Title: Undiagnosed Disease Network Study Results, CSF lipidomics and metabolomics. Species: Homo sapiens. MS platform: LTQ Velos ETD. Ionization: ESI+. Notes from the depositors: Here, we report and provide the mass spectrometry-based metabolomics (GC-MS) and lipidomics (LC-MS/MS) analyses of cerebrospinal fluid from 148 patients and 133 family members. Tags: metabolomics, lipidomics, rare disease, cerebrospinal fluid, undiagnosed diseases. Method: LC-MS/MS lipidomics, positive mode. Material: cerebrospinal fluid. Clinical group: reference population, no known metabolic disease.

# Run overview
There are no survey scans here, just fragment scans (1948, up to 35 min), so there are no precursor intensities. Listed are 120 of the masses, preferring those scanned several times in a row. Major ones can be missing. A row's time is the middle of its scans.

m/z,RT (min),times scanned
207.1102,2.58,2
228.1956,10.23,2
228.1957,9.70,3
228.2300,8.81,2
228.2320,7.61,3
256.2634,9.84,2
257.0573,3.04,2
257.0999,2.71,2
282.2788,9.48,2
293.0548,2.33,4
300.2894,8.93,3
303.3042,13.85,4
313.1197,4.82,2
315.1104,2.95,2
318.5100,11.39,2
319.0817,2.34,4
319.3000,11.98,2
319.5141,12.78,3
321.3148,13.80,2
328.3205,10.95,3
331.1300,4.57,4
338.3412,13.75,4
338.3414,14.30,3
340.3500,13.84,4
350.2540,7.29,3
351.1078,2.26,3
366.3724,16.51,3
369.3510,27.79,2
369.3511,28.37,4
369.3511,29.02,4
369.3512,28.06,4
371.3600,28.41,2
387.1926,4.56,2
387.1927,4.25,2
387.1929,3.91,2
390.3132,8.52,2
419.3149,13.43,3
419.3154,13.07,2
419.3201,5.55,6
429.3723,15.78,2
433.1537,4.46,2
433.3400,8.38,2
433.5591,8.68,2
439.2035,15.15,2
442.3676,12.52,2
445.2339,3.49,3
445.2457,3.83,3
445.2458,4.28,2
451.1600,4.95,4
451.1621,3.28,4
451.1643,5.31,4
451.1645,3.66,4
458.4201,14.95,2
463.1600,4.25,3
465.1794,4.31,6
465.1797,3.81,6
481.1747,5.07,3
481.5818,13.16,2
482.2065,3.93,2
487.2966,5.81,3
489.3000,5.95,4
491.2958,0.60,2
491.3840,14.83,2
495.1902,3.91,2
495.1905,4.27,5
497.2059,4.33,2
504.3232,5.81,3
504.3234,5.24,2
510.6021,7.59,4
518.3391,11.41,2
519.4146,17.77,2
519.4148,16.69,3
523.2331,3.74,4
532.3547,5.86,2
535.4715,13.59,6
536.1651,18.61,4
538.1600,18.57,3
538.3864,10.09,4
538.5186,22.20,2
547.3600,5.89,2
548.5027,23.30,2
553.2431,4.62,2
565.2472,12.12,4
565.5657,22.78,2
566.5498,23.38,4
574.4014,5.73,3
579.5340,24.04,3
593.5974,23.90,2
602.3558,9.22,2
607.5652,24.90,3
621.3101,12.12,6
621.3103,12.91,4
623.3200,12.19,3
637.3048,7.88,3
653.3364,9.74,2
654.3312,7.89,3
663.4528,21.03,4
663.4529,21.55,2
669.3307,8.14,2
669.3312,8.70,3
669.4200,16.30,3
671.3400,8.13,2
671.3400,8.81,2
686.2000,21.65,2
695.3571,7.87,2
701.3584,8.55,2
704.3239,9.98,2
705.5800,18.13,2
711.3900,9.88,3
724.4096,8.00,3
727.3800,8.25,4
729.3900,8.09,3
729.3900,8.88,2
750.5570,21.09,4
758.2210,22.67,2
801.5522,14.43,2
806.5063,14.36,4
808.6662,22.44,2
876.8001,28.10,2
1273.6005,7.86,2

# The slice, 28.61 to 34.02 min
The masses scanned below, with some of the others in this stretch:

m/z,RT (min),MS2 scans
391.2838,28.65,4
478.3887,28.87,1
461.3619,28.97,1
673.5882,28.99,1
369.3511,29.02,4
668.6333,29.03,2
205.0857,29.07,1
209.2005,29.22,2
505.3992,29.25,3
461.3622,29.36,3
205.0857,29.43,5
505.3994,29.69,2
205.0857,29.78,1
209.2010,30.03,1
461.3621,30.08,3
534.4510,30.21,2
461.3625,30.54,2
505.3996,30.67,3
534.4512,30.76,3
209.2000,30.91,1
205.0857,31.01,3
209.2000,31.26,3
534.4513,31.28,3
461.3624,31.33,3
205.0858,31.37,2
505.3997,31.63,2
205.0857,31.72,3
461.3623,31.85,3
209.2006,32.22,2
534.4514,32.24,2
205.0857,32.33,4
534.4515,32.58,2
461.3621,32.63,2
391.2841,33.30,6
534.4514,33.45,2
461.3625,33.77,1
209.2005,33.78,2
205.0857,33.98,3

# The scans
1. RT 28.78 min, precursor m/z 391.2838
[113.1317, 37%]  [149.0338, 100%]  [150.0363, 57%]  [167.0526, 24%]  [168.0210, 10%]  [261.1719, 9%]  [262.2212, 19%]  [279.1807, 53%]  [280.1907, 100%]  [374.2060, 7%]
Ion formula probably C24H39O4+. Much of the strong signal is not assigned to this ion.

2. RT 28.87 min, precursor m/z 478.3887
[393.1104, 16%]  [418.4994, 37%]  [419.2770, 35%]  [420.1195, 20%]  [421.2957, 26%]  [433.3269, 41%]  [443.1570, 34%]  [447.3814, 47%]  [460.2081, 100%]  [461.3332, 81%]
Ion formula probably C29H52NO4+. Much of the strong signal is not assigned to this ion.

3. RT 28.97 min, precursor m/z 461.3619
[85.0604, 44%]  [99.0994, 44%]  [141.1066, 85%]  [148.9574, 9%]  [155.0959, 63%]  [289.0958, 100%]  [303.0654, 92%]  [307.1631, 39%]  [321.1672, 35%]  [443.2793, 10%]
Ion formula probably C29H49O4+. This ion alone may not settle the call. Much of the strong signal is not assigned to this ion.

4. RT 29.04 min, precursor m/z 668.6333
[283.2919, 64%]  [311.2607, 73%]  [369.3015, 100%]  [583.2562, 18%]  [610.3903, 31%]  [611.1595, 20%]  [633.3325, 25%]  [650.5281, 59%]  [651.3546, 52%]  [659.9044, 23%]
Ion formula probably C45H82NO2+.

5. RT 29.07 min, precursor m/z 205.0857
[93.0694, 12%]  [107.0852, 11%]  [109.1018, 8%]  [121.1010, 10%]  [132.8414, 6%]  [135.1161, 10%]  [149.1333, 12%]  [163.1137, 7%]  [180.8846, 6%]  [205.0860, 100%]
Assigned ions: 121.1010 C9H13+, 107.0852 C8H11+, 93.0694 C7H9+. Ion formula C12H13O3+; adduct and structure open.

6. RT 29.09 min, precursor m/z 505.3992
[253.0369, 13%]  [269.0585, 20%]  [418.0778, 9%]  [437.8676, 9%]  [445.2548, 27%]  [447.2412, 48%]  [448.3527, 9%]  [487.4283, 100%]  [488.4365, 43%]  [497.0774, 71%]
Ion formula probably C30H53N2O4+. This scan alone may not settle the call.

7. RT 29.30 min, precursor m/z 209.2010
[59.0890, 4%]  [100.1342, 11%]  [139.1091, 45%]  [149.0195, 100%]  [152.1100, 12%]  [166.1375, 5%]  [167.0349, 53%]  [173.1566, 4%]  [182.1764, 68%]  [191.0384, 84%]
Ion formula C13H25N2+; adduct and structure open. This scan alone may not settle the call. Much of the strong signal is not assigned to this ion.

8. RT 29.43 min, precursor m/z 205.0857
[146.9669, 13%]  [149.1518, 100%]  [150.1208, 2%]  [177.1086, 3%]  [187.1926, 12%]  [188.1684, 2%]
Ion C12H13O3+, likely [M+H]+ of C12H12O3; structure open. Much of the strong signal is not assigned to this ion.

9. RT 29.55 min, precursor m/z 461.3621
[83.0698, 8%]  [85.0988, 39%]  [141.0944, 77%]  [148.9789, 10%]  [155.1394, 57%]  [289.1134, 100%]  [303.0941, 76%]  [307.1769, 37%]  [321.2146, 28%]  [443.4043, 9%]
Ion formula probably C29H49O4+. This ion alone may not settle the call. Much of the strong signal is not assigned to this ion.

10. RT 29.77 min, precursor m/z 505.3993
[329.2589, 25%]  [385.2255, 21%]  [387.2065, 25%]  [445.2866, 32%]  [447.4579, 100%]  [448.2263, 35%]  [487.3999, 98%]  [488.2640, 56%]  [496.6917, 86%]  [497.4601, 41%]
Ion formula probably C30H53N2O4+. This scan alone may not settle the call. Much of the strong signal is not assigned to this ion.

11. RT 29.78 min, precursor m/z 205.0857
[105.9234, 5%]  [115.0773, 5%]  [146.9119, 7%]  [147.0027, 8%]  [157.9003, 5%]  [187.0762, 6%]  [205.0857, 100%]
Precursor loses H2O to 187.0762. Ion formula probably C12H13O3+.

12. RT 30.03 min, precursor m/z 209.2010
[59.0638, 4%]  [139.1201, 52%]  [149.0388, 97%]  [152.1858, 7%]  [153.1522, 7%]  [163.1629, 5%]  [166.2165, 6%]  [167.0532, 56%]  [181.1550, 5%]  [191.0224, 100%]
Ion formula C13H25N2+; adduct and structure open. This scan alone may not settle the call. Much of the strong signal is not assigned to this ion.

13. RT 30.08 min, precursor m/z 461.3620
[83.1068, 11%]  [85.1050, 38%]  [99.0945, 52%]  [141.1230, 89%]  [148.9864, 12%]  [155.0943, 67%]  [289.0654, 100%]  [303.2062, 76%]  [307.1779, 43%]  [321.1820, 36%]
Ion formula probably C29H49O4+. This ion alone may not settle the call. Much of the strong signal is not assigned to this ion.

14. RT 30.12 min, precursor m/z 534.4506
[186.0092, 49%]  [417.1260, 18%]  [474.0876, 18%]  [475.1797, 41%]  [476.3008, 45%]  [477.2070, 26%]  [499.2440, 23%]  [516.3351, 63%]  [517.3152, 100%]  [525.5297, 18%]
Ion formula probably C33H60NO4+. This scan alone may not settle the call. Much of the strong signal is not assigned to this ion.

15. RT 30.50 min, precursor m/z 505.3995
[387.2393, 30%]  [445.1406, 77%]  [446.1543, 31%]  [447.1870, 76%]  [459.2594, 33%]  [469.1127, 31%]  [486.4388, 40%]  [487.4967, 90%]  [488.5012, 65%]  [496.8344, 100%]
Ion formula probably C30H53N2O4+. This scan alone may not settle the call. Much of the strong signal is not assigned to this ion.

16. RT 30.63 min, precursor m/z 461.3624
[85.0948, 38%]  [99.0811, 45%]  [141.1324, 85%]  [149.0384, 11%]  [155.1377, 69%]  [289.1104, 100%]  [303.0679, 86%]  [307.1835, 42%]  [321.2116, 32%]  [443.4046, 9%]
Ion formula probably C29H49O4+. This ion alone may not settle the call. Much of the strong signal is not assigned to this ion.

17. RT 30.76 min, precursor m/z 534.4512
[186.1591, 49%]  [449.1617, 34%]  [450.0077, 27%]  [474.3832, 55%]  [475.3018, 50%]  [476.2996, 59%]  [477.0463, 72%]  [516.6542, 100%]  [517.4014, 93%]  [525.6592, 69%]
Ion formula probably C33H60NO4+. This scan alone may not settle the call. Much of the strong signal is not assigned to this ion.

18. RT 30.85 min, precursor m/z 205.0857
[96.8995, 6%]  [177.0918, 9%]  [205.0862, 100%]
Precursor loses CO to 177.0918. Ion formula probably C12H13O3+. This scan alone may not settle the call. (p = 0.84)

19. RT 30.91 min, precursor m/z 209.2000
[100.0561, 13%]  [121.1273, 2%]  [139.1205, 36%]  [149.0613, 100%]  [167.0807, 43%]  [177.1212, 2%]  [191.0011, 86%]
Reads as siloxane background ion. This scan alone may not settle the call. (p = 0.88)

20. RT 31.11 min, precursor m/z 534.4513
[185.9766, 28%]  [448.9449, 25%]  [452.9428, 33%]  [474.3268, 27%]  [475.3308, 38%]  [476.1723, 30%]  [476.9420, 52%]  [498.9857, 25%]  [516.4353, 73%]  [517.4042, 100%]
Ion formula probably C33H60NO4+.

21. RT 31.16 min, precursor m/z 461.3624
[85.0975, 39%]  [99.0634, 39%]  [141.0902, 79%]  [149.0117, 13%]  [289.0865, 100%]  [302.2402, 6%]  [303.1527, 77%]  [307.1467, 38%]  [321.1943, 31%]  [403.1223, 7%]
Ion formula probably C29H49O4+. This ion alone may not settle the call. Much of the strong signal is not assigned to this ion.

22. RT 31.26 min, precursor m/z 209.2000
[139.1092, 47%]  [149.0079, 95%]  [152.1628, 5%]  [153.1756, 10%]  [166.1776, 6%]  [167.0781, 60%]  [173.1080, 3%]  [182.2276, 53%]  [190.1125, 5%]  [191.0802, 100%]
Reads as siloxane background ion. This scan alone may not settle the call. (p = 0.79)

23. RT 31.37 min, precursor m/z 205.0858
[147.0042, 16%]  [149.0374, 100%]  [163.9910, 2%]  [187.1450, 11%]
Ion formula probably C12H13O3+.

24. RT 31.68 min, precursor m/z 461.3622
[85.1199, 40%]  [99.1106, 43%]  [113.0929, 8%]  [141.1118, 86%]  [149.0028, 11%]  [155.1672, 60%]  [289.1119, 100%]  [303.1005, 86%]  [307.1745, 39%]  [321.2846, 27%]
Ion formula probably C29H49O4+. This ion alone may not settle the call. Much of the strong signal is not assigned to this ion.

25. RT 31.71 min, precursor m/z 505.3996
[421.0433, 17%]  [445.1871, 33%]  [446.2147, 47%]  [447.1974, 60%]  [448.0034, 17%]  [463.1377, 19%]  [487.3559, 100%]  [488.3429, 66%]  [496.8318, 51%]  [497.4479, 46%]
Ion formula probably C30H53N2O4+. This scan alone may not settle the call. Much of the strong signal is not assigned to this ion.

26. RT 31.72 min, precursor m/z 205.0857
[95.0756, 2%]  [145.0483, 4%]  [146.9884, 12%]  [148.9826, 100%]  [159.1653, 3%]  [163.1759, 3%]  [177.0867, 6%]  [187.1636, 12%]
Ion formula C12H13O3+; adduct and structure open. This scan alone may not settle the call. Much of the strong signal is not assigned to this ion.

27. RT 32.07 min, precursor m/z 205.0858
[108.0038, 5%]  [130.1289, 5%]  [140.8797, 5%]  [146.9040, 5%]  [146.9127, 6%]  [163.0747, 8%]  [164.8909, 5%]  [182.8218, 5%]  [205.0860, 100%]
Precursor loses C2H2O to 163.0747. Ion formula probably C12H13O3+.

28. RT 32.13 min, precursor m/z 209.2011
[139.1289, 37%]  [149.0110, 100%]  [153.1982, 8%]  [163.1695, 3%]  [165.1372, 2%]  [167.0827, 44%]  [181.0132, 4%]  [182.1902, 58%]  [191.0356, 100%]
Precursor loses HCN to 182.1902. Ion formula probably C13H25N2+. This scan alone may not settle the call. Much of the strong signal is not assigned to this ion.

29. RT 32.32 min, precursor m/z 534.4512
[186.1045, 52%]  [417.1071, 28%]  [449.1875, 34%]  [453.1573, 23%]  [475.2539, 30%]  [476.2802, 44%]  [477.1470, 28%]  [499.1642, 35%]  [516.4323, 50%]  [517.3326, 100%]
Ion formula probably C33H60NO4+.

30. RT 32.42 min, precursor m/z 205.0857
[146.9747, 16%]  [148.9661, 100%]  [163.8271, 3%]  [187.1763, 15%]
Ion formula probably C12H13O3+. This scan alone may not settle the call. Much of the strong signal is not assigned to this ion.

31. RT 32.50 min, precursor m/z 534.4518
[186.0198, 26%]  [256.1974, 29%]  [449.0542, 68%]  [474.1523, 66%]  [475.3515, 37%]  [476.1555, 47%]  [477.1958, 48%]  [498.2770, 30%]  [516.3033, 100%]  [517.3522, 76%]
Ion formula probably C33H60NO4+. This scan alone may not settle the call. Much of the strong signal is not assigned to this ion.

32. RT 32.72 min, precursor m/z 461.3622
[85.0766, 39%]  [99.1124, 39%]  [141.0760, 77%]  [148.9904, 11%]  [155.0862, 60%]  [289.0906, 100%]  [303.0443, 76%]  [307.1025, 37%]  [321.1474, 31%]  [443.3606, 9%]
Ion formula probably C29H49O4+. This scan alone may not settle the call. Much of the strong signal is not assigned to this ion.

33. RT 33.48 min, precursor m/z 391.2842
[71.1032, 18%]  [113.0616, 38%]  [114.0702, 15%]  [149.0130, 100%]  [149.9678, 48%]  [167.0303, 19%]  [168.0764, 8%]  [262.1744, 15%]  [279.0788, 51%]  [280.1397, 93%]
Ion formula probably C24H39O4+. This scan alone may not settle the call. Much of the strong signal is not assigned to this ion.

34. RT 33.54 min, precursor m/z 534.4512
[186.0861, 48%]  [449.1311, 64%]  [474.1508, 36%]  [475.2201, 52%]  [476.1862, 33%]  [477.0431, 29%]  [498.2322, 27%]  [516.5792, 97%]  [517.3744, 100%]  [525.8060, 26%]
Ion formula probably C33H60NO4+. This scan alone may not settle the call.

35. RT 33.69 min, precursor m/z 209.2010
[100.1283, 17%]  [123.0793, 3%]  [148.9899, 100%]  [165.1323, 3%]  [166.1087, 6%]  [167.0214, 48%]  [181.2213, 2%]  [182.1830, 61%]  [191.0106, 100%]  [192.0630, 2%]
Reads as siloxane background ion. This scan alone may not settle the call. (p = 0.93)

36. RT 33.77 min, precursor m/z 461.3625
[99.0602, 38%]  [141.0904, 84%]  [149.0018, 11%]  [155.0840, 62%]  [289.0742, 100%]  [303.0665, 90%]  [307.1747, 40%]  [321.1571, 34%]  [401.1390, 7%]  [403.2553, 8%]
Ion formula probably C29H49O4+. This ion alone may not settle the call. Much of the strong signal is not assigned to this ion.

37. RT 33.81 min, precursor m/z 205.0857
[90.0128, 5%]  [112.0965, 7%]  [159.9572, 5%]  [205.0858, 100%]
Ion formula probably C12H13O3+.

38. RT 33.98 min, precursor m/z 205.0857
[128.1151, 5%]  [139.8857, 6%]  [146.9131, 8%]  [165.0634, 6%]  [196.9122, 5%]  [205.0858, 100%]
Ion formula probably C12H13O3+.

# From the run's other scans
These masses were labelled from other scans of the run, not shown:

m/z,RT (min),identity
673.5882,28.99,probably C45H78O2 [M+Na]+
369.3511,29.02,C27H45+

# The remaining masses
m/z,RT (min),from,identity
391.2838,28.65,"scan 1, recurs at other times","tentatively C24H39O4+ (the spectrum may be mixed) (perhaps background, or a peak's tail)"
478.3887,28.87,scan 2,tentatively C29H52NO4+ (the spectrum may be mixed)
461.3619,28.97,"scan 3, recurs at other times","tentatively C29H49O4+ (the spectrum may be mixed) (perhaps background, or a peak's tail)"
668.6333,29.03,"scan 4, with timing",probably [M+NH4]+ of the molecule that gives 673.5882 (C45H78O2)
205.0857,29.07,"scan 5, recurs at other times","probably C12H13O3+ (perhaps background, or a peak's tail)"
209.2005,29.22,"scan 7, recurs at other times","probably C13H25N2+ (the spectrum may be mixed) (perhaps background, or a peak's tail)"
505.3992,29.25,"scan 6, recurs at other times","tentatively C30H53N2O4+ (perhaps background, or a peak's tail)"
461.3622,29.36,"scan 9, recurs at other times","tentatively C29H49O4+ (the spectrum may be mixed) (perhaps background, or a peak's tail)"
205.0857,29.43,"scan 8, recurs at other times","probably C12H12O3 [M+H]+ (the spectrum may be mixed) (perhaps background, or a peak's tail)"
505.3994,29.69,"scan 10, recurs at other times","tentatively C30H53N2O4+ (the spectrum may be mixed) (perhaps background, or a peak's tail)"
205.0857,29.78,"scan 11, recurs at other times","tentatively C12H13O3+ (perhaps background, or a peak's tail)"
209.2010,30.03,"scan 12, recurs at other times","probably C13H25N2+ (the spectrum may be mixed) (perhaps background, or a peak's tail)"
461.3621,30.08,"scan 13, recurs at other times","tentatively C29H49O4+ (the spectrum may be mixed) (perhaps background, or a peak's tail)"
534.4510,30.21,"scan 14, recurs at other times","tentatively C33H60NO4+ (the spectrum may be mixed) (perhaps background, or a peak's tail)"
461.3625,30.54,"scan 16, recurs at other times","tentatively C29H49O4+ (the spectrum may be mixed) (perhaps background, or a peak's tail)"
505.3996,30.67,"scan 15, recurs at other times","tentatively C30H53N2O4+ (the spectrum may be mixed) (perhaps background, or a peak's tail)"
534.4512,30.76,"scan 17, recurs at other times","tentatively C33H60NO4+ (the spectrum may be mixed) (perhaps background, or a peak's tail)"
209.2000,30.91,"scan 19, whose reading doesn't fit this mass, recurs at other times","no label (perhaps background, or a peak's tail)"
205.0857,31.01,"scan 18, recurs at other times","tentatively C12H13O3+ (perhaps background, or a peak's tail)"
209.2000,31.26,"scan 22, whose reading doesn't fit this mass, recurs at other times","no label (perhaps background, or a peak's tail)"
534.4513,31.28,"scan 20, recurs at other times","tentatively C33H60NO4+ (perhaps background, or a peak's tail)"
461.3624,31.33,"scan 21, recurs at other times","tentatively C29H49O4+ (the spectrum may be mixed) (perhaps background, or a peak's tail)"
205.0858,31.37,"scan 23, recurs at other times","tentatively C12H13O3+ (perhaps background, or a peak's tail)"
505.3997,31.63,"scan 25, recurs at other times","tentatively C30H53N2O4+ (the spectrum may be mixed) (perhaps background, or a peak's tail)"
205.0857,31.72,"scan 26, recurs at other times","probably C12H13O3+ (the spectrum may be mixed) (perhaps background, or a peak's tail)"
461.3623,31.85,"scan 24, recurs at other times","tentatively C29H49O4+ (the spectrum may be mixed) (perhaps background, or a peak's tail)"
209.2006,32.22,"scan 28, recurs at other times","tentatively C13H25N2+ (the spectrum may be mixed) (perhaps background, or a peak's tail)"
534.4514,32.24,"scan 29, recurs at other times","tentatively C33H60NO4+ (perhaps background, or a peak's tail)"
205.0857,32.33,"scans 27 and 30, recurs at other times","tentatively C12H13O3+ (perhaps background, or a peak's tail)"
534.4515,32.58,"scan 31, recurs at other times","tentatively C33H60NO4+ (the spectrum may be mixed) (perhaps background, or a peak's tail)"
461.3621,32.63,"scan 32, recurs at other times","tentatively C29H49O4+ (the spectrum may be mixed) (perhaps background, or a peak's tail)"
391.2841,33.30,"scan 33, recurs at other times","tentatively C24H39O4+ (the spectrum may be mixed) (perhaps background, or a peak's tail)"
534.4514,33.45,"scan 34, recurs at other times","tentatively C33H60NO4+ (perhaps background, or a peak's tail)"
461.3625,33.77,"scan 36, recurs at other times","tentatively C29H49O4+ (the spectrum may be mixed) (perhaps background, or a peak's tail)"
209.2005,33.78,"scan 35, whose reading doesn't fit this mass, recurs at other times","no label (perhaps background, or a peak's tail)"
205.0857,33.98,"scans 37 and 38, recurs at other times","tentatively C12H13O3+ (perhaps background, or a peak's tail)"

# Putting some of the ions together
- At 28.99 min, 2 masses probably come from one molecule, C45H78O2: 673.5882 [M+Na]+ and 668.6333 [M+NH4]+.